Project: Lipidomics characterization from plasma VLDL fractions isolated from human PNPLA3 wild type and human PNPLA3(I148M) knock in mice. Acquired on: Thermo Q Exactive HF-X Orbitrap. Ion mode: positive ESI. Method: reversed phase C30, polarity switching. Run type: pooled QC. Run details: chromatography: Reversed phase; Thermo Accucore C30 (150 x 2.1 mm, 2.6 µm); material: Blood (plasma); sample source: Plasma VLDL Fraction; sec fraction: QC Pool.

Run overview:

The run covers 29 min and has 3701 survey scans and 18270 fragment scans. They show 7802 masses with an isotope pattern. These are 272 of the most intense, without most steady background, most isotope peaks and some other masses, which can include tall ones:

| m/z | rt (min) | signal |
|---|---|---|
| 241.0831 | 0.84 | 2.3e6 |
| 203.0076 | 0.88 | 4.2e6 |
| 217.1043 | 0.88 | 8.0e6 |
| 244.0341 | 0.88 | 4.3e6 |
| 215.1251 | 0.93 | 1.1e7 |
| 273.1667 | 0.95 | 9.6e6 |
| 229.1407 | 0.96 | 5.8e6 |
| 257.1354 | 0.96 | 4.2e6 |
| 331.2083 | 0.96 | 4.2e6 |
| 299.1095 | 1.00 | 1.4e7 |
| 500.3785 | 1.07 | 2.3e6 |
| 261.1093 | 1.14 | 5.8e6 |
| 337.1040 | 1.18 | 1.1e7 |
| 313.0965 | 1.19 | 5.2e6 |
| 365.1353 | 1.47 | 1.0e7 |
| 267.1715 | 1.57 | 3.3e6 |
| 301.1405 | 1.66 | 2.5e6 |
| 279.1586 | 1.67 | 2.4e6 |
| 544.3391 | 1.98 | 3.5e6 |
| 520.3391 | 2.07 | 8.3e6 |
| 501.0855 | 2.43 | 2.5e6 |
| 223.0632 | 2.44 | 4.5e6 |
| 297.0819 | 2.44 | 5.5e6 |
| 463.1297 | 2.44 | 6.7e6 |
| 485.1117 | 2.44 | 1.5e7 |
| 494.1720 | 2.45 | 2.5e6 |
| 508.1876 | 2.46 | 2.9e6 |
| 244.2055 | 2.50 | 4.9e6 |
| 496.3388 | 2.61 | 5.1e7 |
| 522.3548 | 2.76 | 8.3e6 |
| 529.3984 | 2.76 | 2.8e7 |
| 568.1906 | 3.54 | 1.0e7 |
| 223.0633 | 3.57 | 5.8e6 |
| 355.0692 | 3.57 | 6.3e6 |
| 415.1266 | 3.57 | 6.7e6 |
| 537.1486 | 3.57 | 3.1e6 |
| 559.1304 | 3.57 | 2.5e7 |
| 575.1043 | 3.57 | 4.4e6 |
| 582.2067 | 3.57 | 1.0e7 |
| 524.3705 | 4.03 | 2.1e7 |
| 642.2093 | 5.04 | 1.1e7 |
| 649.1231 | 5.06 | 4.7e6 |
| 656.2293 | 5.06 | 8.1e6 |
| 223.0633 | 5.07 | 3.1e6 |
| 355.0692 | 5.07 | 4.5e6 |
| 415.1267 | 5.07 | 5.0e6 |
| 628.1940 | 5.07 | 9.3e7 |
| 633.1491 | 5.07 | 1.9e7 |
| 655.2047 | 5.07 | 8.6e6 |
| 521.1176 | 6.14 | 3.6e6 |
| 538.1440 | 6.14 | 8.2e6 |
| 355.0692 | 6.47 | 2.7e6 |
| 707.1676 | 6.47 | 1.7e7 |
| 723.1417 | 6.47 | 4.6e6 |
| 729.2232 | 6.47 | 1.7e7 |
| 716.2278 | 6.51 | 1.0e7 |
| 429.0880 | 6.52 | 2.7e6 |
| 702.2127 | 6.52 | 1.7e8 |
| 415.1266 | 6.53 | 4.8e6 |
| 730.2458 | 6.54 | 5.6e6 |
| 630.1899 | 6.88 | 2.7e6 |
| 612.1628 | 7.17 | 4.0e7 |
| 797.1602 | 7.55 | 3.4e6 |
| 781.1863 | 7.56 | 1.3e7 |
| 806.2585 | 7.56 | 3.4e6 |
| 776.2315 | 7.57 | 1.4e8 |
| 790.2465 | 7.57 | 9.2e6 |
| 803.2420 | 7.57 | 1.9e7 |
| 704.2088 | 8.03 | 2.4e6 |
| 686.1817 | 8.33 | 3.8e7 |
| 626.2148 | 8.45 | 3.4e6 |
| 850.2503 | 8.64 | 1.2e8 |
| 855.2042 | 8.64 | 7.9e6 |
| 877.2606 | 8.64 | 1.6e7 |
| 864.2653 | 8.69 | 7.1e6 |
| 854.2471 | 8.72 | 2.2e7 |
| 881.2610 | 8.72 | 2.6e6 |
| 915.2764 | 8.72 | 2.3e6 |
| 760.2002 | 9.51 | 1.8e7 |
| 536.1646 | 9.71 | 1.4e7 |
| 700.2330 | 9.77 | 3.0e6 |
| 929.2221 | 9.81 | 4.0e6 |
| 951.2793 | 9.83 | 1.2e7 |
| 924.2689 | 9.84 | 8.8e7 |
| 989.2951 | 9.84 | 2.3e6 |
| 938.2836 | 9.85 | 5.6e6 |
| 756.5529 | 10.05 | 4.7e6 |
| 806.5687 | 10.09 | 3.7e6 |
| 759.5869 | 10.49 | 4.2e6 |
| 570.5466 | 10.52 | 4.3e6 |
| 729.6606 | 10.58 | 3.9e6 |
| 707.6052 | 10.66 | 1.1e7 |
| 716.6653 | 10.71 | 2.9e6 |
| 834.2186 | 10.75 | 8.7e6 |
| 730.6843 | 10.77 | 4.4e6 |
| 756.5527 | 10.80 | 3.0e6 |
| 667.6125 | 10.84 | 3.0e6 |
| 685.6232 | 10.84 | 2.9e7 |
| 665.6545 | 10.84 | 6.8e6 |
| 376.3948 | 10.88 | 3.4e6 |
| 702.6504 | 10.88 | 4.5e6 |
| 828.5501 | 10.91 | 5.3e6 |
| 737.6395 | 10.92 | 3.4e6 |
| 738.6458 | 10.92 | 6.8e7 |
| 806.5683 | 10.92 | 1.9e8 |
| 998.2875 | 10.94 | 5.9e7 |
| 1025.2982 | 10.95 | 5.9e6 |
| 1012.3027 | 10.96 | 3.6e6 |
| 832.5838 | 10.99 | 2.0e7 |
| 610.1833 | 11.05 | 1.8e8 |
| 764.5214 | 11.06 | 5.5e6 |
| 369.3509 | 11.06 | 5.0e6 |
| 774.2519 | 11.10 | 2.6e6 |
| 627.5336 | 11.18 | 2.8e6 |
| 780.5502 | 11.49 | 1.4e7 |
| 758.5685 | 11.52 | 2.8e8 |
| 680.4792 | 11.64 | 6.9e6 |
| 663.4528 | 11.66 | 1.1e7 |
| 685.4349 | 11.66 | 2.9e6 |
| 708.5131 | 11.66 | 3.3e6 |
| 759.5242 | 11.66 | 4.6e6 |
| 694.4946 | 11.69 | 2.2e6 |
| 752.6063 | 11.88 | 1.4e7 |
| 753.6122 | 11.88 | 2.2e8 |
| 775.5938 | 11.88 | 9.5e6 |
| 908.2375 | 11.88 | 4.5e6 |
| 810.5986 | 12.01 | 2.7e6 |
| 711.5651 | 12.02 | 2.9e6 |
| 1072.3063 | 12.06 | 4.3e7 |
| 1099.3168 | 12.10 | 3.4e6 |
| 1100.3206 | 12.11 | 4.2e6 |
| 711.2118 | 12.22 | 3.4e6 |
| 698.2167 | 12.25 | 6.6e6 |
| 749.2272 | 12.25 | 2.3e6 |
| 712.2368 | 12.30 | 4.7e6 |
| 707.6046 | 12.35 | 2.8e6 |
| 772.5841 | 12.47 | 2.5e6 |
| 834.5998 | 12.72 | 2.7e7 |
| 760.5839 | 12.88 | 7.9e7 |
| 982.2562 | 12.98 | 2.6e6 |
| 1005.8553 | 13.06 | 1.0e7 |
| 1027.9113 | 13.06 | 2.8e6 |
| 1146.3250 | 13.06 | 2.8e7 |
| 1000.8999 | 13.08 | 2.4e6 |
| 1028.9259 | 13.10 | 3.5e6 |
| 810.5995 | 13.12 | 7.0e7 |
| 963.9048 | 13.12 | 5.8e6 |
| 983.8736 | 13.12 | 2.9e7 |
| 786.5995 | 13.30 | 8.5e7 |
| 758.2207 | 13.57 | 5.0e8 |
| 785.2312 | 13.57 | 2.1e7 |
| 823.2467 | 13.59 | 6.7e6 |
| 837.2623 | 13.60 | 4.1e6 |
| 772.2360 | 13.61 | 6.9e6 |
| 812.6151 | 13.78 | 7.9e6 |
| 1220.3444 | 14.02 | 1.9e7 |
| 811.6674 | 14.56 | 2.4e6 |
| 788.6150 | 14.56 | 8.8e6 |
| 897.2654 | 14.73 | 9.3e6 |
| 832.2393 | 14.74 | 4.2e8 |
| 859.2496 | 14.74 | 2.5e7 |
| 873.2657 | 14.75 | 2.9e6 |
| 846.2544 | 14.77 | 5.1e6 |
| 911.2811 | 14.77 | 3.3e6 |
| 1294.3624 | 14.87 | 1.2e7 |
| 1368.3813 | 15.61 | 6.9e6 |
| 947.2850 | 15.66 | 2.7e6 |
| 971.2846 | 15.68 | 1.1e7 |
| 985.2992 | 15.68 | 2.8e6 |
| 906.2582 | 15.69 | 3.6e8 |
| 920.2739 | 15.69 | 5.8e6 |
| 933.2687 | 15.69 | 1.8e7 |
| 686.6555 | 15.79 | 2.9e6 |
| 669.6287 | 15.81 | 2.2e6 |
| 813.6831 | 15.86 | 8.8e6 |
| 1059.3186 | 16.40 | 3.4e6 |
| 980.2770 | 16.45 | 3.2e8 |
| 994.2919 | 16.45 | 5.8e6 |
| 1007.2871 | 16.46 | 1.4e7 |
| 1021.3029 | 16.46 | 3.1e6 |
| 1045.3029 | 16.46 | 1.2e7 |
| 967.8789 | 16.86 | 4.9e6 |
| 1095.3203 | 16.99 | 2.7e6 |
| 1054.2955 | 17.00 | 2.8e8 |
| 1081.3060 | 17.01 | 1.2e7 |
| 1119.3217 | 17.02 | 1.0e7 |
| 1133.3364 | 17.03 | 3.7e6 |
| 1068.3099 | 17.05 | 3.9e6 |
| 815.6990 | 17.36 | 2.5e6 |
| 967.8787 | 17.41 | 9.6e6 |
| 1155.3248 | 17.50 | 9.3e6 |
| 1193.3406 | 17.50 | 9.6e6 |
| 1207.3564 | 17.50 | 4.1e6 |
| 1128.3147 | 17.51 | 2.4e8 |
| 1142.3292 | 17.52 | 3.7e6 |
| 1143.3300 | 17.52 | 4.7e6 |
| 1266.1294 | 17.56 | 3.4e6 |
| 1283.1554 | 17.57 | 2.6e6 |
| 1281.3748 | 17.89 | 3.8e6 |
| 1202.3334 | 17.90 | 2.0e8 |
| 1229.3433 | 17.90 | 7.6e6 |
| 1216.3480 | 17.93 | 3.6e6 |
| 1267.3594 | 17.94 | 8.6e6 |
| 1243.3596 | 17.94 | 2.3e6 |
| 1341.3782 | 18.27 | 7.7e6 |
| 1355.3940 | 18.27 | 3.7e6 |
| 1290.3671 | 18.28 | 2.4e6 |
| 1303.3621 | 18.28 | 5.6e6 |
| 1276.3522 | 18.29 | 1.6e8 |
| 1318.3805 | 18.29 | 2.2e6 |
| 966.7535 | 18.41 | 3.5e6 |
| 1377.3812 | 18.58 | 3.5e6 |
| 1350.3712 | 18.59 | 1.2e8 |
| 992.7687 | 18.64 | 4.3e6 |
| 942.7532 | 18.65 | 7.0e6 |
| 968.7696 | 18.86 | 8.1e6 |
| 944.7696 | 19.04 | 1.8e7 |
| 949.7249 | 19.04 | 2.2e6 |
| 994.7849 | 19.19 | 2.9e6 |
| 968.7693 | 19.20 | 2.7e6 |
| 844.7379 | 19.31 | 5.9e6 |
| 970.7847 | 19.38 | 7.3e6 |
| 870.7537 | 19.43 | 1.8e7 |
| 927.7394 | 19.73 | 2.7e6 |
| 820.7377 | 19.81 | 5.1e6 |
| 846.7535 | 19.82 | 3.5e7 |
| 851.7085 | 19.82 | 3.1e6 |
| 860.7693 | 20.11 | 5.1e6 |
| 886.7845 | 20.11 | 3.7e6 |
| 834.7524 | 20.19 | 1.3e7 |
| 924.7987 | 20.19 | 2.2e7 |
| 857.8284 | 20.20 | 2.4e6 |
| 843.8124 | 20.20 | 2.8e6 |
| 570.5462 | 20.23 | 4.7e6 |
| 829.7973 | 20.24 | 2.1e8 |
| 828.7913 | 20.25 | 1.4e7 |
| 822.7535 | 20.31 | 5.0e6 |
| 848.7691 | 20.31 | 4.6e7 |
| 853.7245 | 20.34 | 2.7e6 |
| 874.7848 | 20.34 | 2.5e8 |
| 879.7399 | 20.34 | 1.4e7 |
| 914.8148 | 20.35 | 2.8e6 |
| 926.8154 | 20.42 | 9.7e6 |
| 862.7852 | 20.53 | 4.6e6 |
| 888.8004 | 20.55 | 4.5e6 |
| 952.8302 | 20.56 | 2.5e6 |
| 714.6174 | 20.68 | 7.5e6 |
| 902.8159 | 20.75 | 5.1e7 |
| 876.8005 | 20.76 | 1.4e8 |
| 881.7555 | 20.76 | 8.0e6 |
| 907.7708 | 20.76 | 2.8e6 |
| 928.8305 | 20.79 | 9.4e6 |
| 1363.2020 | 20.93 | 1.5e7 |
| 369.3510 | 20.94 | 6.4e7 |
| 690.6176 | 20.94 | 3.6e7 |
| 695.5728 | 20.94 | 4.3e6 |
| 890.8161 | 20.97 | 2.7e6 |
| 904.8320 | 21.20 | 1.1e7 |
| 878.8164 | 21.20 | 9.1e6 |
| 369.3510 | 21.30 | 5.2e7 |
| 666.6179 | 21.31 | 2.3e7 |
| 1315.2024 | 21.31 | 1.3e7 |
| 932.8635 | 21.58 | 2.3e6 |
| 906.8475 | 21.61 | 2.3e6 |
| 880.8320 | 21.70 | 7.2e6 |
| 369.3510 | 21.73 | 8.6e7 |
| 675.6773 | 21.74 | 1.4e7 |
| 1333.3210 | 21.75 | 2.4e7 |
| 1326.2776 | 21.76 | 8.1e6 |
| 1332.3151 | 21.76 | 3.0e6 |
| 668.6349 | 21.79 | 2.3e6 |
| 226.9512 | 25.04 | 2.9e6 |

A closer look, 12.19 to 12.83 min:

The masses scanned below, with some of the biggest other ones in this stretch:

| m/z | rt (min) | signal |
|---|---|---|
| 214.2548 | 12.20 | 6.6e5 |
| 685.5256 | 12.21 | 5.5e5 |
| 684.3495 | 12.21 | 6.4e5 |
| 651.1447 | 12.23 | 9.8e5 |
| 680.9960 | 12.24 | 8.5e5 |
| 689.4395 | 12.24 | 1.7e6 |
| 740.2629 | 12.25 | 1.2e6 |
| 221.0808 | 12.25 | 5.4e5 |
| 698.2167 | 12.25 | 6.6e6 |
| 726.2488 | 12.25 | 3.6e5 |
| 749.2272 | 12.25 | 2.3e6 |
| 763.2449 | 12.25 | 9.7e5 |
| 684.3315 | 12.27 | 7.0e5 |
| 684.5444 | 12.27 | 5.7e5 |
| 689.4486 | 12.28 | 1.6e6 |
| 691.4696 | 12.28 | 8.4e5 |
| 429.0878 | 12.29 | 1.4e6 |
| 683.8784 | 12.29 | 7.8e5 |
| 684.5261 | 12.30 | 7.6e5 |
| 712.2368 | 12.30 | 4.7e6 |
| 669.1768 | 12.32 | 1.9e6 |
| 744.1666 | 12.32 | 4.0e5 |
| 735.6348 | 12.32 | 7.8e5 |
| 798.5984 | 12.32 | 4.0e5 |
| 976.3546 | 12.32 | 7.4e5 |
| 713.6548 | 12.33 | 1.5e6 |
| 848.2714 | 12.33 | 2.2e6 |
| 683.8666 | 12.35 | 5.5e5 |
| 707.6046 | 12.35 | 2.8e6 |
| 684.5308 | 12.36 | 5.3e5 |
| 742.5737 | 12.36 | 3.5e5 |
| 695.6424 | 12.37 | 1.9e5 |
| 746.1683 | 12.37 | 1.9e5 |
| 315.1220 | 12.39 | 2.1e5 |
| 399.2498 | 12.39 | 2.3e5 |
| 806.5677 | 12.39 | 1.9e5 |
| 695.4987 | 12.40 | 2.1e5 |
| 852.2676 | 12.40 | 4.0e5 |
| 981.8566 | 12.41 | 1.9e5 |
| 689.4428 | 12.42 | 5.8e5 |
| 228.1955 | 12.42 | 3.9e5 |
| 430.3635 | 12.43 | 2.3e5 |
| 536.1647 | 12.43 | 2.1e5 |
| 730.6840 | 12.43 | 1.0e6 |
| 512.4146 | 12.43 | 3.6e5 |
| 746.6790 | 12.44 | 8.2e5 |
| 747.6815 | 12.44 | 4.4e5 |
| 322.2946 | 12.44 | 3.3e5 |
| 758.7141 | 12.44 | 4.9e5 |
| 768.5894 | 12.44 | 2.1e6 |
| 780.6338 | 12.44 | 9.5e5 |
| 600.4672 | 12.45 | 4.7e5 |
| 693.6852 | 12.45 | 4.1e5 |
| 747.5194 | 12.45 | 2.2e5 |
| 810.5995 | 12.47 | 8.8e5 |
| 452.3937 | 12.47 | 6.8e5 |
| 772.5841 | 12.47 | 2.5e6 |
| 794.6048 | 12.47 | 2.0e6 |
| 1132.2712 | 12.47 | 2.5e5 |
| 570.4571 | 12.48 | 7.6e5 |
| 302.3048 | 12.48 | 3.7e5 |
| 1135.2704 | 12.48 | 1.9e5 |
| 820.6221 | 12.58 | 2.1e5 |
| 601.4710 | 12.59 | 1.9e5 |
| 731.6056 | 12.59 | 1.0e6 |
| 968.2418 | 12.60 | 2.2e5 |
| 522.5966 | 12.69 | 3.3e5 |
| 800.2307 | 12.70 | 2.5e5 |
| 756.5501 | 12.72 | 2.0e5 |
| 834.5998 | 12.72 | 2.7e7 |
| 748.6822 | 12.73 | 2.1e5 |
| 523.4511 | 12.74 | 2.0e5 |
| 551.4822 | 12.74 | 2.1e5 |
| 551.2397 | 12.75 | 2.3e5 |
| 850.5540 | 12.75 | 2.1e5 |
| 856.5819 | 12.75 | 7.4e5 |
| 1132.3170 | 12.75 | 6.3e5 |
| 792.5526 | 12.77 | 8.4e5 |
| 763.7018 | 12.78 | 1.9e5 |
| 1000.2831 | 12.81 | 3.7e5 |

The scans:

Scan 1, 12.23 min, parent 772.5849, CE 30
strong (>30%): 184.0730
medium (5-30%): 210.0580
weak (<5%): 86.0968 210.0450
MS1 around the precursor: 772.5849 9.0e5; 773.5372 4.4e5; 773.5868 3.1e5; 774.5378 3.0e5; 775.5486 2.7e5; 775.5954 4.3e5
Ion formula C43H83NO8P+; adduct and structure open. Likely class: Glycerophospholipids.
Fragment ions: m/z 86.0968 C5H12N+ | m/z 184.0730 C5H15NO4P+

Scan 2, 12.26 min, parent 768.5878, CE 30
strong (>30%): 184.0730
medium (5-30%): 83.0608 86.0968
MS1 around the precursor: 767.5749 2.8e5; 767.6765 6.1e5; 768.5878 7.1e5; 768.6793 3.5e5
ether phosphatidylcholine; PC O-36:4; C44H82NO7P; [M+H]+.
Fragment ions: m/z 86.0968 C5H12N+ | m/z 184.0730 C5H15NO4P+

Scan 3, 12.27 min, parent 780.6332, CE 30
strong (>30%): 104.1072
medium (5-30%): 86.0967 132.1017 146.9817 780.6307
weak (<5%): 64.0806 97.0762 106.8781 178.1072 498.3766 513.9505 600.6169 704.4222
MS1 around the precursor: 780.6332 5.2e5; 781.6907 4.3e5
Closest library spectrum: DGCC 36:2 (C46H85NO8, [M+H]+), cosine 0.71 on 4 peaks; too weak to name it. No confident formula. Low-mass fragments fit 132.1017 C6H14NO2+, 104.1072 C5H14NO+, 86.0967 C5H12N+.

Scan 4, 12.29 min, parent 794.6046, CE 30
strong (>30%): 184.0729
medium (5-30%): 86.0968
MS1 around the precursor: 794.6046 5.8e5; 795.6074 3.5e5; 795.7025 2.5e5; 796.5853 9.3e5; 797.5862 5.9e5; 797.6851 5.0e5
Lipid: PC O-38:5 (C46H84NO7P, [M+H]+). Only the total of carbons and double bonds is known.
Fragment ions: m/z 86.0968 C5H12N+ | m/z 184.0729 C5H15NO4P+

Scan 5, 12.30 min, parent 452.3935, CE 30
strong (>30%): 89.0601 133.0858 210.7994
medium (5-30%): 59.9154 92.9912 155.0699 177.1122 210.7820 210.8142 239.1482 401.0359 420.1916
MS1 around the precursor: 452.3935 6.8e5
Ion C24H54NO6+, likely [M+NH4]+ of C24H50O6; structure open. Likely class: Organooxygen compounds.
Fragment ions: m/z 155.0699 C8H11O3+ | m/z 239.1482 C10H23O6+

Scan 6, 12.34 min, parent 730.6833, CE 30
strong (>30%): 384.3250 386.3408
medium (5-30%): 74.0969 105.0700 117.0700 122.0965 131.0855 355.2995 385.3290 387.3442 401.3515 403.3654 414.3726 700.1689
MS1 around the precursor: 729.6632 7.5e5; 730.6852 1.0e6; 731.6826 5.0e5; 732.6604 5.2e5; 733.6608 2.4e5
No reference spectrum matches. No confident formula. Low-mass fragments fit 131.0855 C10H11+, 122.0965 C8H12N+, 117.0700 C9H9+, 105.0700 C8H9+, 74.0969 C4H12N+.

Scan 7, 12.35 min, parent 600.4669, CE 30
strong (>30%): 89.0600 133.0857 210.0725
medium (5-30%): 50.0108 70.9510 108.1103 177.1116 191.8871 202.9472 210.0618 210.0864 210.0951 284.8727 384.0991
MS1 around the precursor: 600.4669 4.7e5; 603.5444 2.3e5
Ion formula C30H66NO10+; adduct and structure open. Likely class: Organooxygen compounds. A better scan would help confirm this.
Fragment ions: m/z 89.0600 C4H9O2+ | m/z 133.0857 C6H13O3+ | m/z 177.1116 C8H17O4+ | m/z 210.0618 C6H12NO7+

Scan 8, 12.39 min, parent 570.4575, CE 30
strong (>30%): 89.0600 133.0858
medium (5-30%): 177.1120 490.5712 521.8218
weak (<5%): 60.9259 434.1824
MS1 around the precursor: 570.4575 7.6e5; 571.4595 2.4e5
Ion C29H64NO9+, likely [M+NH4]+ of C29H60O9; structure open. Likely class: Organooxygen compounds.
Fragment ions: m/z 89.0600 C4H9O2+ | m/z 133.0858 C6H13O3+ | m/z 177.1120 C8H17O4+
Chance of each structure for C29H60O9 [M+NH4]+: CCCCCCCCCCCC(C)OCCOCCOCCOCCOCCOCCOCCOCCO 0.26 | CCCCCCCCCCCCCOCCOCCOCCOCCOCCOCCOCCOCCO 0.14 | CCCCCCCCCCC(CC)OCCOCCOCCOCCOCCOCCOCCOCCO (in silico) 0.04 | CCCCCCC(CCCCCC)OCCOCCOCCOCCOCCOCCOCCOCCO (in silico) 0.03 | none of these 0.53

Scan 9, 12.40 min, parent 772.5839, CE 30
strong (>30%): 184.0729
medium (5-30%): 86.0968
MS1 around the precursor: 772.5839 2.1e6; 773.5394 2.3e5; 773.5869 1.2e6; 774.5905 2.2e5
Ion formula C43H83NO8P+; adduct and structure open. Likely class: Glycerophospholipids.
Fragment ions: m/z 86.0968 C5H12N+ | m/z 184.0729 C5H15NO4P+

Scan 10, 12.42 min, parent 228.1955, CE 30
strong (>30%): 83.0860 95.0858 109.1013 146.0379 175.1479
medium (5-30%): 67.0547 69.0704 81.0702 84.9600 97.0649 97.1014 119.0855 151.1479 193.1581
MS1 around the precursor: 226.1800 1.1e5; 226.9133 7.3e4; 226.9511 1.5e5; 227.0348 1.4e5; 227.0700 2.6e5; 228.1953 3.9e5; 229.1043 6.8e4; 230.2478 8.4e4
Ion formula C13H26NO2+; adduct and structure open.
Fragment ions: m/z 67.0547 C5H7+ | m/z 69.0704 C5H9+ | m/z 81.0702 C6H9+ | m/z 83.0860 C6H11+ | m/z 95.0858 C7H11+ | m/z 97.0649 C6H9O+ | m/z 97.1014 C7H13+ | m/z 109.1013 C8H13+ | m/z 119.0855 C9H11+ | m/z 151.1479 C11H19+ loss of C2H7NO2 | m/z 175.1479 C13H19+ loss of 2 H2O + NH3 | m/z 193.1581 C13H21O+ loss of H2O + NH3

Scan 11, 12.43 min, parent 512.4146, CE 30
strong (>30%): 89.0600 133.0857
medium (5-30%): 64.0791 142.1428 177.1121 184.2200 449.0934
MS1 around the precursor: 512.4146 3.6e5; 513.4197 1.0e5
Tentatively Dodecylheptaglycol, CCCCCCCCCCCCOCCOCCOCCOCCOCCOCCOCCO or a related isomer (C26H54O8, [M+NH4]+). Likely class: Organooxygen compounds.
Fragment ions: m/z 89.0600 C4H9O2+ | m/z 133.0857 C6H13O3+ | m/z 177.1121 C8H17O4+
Chance of each structure for C26H54O8 [M+NH4]+: Dodecylheptaglycol, CCCCCCCCCCCCOCCOCCOCCOCCOCCOCCOCCO 0.34 | none of these 0.66

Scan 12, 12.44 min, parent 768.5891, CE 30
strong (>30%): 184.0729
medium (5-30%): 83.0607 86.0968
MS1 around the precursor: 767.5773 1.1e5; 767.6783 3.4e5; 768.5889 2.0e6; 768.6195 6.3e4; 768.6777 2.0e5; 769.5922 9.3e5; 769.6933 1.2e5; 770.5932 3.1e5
Lipid: PC O-36:4 (C44H82NO7P, [M+H]+).
Fragment ions: m/z 86.0968 C5H12N+ | m/z 184.0729 C5H15NO4P+

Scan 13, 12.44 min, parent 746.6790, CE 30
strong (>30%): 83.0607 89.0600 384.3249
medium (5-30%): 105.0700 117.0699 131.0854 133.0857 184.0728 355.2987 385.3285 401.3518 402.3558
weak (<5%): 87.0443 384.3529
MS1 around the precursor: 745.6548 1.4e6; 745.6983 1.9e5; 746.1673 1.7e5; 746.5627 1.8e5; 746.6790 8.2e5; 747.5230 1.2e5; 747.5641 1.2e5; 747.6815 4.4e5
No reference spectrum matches. No confident formula. Low-mass fragments fit 133.0857 C6H13O3+, 131.0854 C10H11+, 117.0699 C9H9+, 105.0700 C8H9+, 89.0600 C4H9O2+, 83.0607 C4H7N2+.

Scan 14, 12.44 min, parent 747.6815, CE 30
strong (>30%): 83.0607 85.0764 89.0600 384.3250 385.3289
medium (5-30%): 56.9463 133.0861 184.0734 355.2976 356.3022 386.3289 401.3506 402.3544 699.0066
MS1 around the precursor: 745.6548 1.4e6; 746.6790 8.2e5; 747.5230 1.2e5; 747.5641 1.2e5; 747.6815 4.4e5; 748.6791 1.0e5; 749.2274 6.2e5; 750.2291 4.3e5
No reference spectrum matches. No confident formula. Low-mass fragments fit 133.0861 C6H13O3+, 89.0600 C4H9O2+, 85.0764 C4H9N2+, 83.0607 C4H7N2+.

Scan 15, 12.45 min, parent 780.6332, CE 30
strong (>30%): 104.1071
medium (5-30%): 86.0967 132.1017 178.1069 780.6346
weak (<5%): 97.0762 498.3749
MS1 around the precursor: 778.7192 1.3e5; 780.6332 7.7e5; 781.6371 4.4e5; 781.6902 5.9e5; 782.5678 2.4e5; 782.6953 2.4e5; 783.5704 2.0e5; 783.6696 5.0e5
Ion C46H86NO8+, likely [M]+ of C46H86NO8; structure open. Likely class: Glycerolipids.
Fragment ions: m/z 86.0967 C5H12N+ | m/z 104.1071 C5H14NO+ | m/z 132.1017 C6H14NO2+ | m/z 178.1069 C7H16NO4+ | m/z 780.6346 C46H86NO8+ precursor

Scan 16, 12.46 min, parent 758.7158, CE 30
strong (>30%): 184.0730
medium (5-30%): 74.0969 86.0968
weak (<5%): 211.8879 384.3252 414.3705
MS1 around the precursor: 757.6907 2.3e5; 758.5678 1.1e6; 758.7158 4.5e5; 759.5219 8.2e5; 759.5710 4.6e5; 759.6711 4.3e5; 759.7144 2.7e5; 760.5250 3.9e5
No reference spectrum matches. No confident formula. Low-mass fragments fit 86.0968 C5H12N+, 74.0969 C4H12N+. The spectrum may be mixed.

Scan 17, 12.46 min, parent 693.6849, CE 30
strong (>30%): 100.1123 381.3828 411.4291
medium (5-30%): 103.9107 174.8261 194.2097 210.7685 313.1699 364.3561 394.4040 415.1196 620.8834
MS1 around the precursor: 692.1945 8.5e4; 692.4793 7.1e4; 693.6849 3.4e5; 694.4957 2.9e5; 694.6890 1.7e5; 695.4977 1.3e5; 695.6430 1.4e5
Best ion formula, uncertain: C44H89N2O3+.

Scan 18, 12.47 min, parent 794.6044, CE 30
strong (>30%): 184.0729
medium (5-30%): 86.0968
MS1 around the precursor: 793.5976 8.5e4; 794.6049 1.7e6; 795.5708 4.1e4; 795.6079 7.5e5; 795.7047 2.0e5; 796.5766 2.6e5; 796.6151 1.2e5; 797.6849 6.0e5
Ion C46H85NO7P+, likely [M+H]+ of C46H84NO7P; structure open. Likely class: Glycerophospholipids.
Fragment ions: m/z 86.0968 C5H12N+ | m/z 184.0729 C5H15NO4P+

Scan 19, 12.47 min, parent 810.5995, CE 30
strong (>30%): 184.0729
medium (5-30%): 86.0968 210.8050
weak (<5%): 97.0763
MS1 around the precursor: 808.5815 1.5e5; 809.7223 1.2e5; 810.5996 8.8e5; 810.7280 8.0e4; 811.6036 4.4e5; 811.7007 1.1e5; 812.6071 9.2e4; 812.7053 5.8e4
Lipid: PC 38:4 (C46H84NO8P, [M+H]+).
Fragment ions: m/z 86.0968 C5H12N+ | m/z 184.0729 C5H15NO4P+

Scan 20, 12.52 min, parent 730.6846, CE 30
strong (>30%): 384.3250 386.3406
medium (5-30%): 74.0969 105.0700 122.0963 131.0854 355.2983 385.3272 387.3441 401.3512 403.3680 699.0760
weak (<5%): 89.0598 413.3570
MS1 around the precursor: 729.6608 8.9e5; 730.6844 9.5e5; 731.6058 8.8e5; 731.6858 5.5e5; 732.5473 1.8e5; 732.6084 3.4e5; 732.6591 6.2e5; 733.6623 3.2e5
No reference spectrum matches. No confident formula. Low-mass fragments fit 131.0854 C10H11+, 122.0963 C8H12N+, 105.0700 C8H9+, 74.0969 C4H12N+.

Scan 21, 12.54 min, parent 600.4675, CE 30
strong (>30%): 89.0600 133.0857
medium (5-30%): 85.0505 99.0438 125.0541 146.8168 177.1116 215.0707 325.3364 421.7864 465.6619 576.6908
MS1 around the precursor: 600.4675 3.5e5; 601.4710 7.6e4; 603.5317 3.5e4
[M+NH4]+ of C30H62O10; probably Polidocanol, CCCCCCCCCCCCOCCOCCOCCOCCOCCOCCOCCOCCOCCO or a near isomer. Likely class: Organooxygen compounds.
Fragment ions: m/z 89.0600 C4H9O2+ | m/z 99.0438 C5H7O2+ | m/z 133.0857 C6H13O3+ | m/z 177.1116 C8H17O4+

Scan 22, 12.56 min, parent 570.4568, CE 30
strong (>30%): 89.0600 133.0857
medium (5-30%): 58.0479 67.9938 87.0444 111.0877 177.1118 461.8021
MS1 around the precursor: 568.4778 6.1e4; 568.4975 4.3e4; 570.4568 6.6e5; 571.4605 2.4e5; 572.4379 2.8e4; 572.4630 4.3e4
Ion C29H64NO9+, likely [M+NH4]+ of C29H60O9; structure open. Likely class: Organooxygen compounds.
Fragment ions: m/z 87.0444 C4H7O2+ | m/z 89.0600 C4H9O2+ | m/z 133.0857 C6H13O3+ | m/z 177.1118 C8H17O4+
Chance of each structure for C29H60O9 [M+NH4]+: CCCCCCCCCCCC(C)OCCOCCOCCOCCOCCOCCOCCOCCO 0.26 | CCCCCCCCCCCCCOCCOCCOCCOCCOCCOCCOCCOCCO 0.14 | CCCCCCCCCCC(CC)OCCOCCOCCOCCOCCOCCOCCOCCO (in silico) 0.04 | CCCCCCC(CCCCCC)OCCOCCOCCOCCOCCOCCOCCOCCO (in silico) 0.03 | none of these 0.53

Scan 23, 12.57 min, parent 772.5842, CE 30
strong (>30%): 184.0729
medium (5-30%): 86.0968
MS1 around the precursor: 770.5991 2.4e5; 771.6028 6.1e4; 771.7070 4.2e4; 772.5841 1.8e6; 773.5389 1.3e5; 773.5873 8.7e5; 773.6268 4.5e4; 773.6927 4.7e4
Ion formula C43H83NO8P+; adduct and structure open. Likely class: Glycerophospholipids.
Fragment ions: m/z 86.0968 C5H12N+ | m/z 184.0729 C5H15NO4P+

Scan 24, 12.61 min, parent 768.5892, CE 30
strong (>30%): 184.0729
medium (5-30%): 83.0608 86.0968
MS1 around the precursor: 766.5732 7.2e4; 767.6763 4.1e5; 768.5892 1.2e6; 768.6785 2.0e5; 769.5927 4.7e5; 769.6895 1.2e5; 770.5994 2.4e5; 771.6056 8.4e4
ether phosphatidylcholine; PC O-36:4; C44H82NO7P; [M+H]+.
Fragment ions: m/z 86.0968 C5H12N+ | m/z 184.0729 C5H15NO4P+

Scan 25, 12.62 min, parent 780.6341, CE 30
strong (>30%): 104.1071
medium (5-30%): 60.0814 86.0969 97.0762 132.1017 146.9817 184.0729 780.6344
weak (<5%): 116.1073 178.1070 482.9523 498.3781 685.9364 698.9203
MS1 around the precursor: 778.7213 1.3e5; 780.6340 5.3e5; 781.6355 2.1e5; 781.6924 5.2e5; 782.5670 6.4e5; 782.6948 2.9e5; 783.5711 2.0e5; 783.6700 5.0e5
Ion C46H86NO8+, likely [M]+ of C46H86NO8; structure open. Likely class: Glycerolipids.
Fragment ions: m/z 60.0814 C3H10N+ | m/z 86.0969 C5H12N+ | m/z 104.1071 C5H14NO+ | m/z 132.1017 C6H14NO2+ | m/z 178.1070 C7H16NO4+ | m/z 498.3781 C28H52NO6+ | m/z 780.6344 C46H86NO8+ precursor

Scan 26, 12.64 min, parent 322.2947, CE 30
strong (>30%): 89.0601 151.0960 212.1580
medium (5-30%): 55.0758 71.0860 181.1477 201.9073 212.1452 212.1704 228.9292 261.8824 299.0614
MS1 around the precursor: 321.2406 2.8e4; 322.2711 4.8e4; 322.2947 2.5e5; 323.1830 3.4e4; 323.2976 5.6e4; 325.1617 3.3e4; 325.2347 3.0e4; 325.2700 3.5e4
Ion C17H40NO4+, likely [M+NH4]+ of C17H36O4; structure open. Some main peaks are unassigned, so the spectrum may be mixed.

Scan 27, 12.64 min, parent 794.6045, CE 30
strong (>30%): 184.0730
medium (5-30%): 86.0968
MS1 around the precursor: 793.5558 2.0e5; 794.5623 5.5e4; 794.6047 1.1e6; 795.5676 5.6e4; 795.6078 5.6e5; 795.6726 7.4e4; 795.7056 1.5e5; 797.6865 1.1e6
ether phosphatidylcholine; PC O-38:5; C46H84NO7P; [M+H]+.
Fragment ions: m/z 86.0968 C5H12N+ | m/z 184.0730 C5H15NO4P+

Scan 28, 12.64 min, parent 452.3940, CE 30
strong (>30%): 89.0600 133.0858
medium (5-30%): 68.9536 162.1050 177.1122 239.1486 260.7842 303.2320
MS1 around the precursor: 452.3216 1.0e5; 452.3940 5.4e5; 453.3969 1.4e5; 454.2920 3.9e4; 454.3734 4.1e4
Tentatively CCCCCCCCCCCCCCOCCOCCOCCOCCOCCO or a related isomer (C24H50O6, [M+NH4]+). Likely class: Organooxygen compounds.
Fragment ions: m/z 239.1486 C10H23O6+
Chance of each structure for C24H50O6 [M+NH4]+: CCCCCCCCCCCCCCOCCOCCOCCOCCOCCO 0.43 | none of these 0.57

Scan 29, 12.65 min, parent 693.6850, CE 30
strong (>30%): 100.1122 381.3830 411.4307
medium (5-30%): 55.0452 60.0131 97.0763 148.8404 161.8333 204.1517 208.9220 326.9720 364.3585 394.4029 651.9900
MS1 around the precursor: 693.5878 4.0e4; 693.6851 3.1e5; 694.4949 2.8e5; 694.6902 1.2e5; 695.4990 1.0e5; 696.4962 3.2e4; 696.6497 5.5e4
Best ion formula, uncertain: C44H89N2O3+.
Fragment ions: m/z 97.0763 C5H9N2+ | m/z 100.1122 C6H14N+ | m/z 204.1517 C14H20O+• | m/z 364.3585 C24H46NO+ | m/z 411.4307 C26H55N2O+

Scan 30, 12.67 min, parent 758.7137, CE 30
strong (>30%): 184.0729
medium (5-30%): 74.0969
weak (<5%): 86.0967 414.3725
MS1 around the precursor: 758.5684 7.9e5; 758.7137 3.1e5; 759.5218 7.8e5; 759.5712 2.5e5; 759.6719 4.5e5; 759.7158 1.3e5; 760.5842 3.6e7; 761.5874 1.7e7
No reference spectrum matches. Formula candidates: C46H97NO4P+, score 0.59. The first would be C46H96NO4P as [M+H]+. If C46H97NO4P+: fragment formulas: 184.0729 C5H15NO4P+, 86.0967 C5H12N+, 74.0969 C4H12N+. The spectrum may be mixed.

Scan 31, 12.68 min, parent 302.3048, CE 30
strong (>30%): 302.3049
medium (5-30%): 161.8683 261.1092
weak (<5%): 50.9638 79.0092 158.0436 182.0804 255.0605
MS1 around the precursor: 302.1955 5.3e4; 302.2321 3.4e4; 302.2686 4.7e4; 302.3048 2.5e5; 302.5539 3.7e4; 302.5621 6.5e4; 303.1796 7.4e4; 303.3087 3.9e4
Best ion formula, uncertain: C18H40NO2+.

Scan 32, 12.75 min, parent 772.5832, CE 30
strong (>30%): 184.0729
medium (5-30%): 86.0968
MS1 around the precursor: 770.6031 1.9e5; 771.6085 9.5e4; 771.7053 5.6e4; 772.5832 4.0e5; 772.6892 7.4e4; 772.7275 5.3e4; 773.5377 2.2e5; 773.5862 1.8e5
Ion formula C43H83NO8P+; adduct and structure open. Likely class: Glycerophospholipids.
Fragment ions: m/z 86.0968 C5H12N+ | m/z 184.0729 C5H15NO4P+

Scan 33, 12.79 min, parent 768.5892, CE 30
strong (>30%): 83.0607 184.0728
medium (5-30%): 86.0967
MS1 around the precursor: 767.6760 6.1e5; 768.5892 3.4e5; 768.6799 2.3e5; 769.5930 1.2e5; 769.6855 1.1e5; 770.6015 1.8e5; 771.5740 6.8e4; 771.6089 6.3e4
Lipid: PC O-36:4 (C44H82NO7P, [M+H]+).
Fragment ions: m/z 86.0967 C5H12N+ | m/z 184.0728 C5H15NO4P+

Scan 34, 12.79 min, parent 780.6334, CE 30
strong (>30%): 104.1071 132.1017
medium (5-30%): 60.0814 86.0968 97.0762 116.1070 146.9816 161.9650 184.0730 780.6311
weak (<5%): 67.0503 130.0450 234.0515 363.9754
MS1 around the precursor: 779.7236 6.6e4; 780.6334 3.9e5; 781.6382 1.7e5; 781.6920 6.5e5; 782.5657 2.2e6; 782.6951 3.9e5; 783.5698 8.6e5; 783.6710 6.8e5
Ion C46H86NO8+, likely [M]+ of C46H86NO8; structure open. Likely class: Glycerolipids.
Fragment ions: m/z 60.0814 C3H10N+ | m/z 86.0968 C5H12N+ | m/z 104.1071 C5H14NO+ | m/z 116.1070 C6H14NO+ | m/z 132.1017 C6H14NO2+ | m/z 780.6311 C46H86NO8+ precursor

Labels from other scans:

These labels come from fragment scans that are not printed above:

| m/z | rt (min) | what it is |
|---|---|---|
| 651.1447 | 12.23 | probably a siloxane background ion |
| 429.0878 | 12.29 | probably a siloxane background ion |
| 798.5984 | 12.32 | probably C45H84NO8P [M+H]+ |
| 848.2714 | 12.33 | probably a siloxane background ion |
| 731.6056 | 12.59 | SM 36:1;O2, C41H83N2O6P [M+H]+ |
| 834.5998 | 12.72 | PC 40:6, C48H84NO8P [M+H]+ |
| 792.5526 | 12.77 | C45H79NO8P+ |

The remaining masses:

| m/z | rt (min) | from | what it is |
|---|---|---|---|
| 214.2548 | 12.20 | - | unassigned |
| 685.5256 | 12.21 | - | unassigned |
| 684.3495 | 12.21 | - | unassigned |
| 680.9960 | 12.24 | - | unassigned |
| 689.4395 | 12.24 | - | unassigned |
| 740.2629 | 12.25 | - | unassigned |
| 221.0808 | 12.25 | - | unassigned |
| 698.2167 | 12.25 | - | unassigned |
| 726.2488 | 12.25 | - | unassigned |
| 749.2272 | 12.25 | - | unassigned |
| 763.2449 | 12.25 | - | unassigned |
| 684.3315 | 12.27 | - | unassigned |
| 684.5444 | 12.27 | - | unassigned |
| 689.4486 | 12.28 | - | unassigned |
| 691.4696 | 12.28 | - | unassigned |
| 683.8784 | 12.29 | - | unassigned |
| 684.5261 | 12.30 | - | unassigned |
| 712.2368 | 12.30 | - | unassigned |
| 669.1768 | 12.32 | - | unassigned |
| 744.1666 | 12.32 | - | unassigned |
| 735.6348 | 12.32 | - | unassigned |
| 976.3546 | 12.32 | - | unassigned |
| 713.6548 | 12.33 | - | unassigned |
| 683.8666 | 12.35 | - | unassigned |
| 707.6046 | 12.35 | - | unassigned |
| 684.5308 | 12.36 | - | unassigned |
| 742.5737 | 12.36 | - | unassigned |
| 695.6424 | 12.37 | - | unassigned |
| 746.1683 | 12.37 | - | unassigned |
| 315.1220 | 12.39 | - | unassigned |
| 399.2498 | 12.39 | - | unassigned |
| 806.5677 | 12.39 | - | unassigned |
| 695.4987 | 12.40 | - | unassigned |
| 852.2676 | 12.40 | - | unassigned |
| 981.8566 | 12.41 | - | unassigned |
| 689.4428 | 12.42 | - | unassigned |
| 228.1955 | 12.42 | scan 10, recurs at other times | C13H26NO2+ (perhaps background, or a peak's tail) |
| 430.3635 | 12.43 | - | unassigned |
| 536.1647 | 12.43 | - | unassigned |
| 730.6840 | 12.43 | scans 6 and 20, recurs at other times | unassigned (perhaps background, or a peak's tail) |
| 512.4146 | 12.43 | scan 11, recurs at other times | tentatively Dodecylheptaglycol or an isomer, C26H54O8 [M+NH4]+, usually a lab contaminant (perhaps background, or a peak's tail) |
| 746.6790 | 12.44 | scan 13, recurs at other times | unassigned (perhaps background, or a peak's tail) |
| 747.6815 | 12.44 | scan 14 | unassigned |
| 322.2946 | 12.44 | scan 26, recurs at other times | probably C17H36O4 [M+NH4]+ (the spectrum may be mixed) (perhaps background, or a peak's tail) |
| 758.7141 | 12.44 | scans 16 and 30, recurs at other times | unassigned (perhaps background, or a peak's tail) |
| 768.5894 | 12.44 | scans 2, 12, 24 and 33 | PC O-36:4, C44H82NO7P [M+H]+ |
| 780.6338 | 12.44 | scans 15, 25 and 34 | probably C46H86NO8 [M]+ |
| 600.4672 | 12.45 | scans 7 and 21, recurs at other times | likely Polidocanol or an isomer, C30H62O10 [M+NH4]+, usually a lab contaminant (perhaps background, or a peak's tail) |
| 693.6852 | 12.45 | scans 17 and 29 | tentatively C44H89N2O3+ |
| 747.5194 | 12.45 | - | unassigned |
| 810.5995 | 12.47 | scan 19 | PC 38:4, C46H84NO8P [M+H]+ |
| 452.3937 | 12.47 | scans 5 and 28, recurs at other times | tentatively CCCCCCCCCCCCCCOCCOCCOCCOCCOCCO or an isomer, C24H50O6 [M+NH4]+, usually a lab contaminant (perhaps background, or a peak's tail) |
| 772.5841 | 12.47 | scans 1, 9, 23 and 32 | C43H83NO8P+ |
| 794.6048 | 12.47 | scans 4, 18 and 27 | PC O-38:5, C46H84NO7P [M+H]+ |
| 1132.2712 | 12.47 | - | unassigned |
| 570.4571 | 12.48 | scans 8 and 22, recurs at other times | probably C29H60O9 [M+NH4]+ (perhaps background, or a peak's tail) |
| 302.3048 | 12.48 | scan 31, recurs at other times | tentatively C18H40NO2+ (perhaps background, or a peak's tail) |
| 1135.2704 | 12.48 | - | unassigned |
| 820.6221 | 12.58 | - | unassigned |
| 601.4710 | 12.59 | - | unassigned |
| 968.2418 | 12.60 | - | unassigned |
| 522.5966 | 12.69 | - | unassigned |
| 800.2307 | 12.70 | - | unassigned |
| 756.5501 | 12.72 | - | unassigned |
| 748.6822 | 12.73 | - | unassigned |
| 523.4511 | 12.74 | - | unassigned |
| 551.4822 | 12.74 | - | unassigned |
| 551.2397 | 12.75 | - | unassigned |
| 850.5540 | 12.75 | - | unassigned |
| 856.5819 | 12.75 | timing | probably [M+Na]+ of the molecule that gives 834.5998 (PC 40:6) |
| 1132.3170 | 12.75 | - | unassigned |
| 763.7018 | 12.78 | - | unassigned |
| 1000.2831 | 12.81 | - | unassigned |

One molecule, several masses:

- At 12.72 min, 2 masses probably come from one molecule, PC 40:6 (C48H84NO8P): 834.5998 [M+H]+ and 856.5819 [M+Na]+.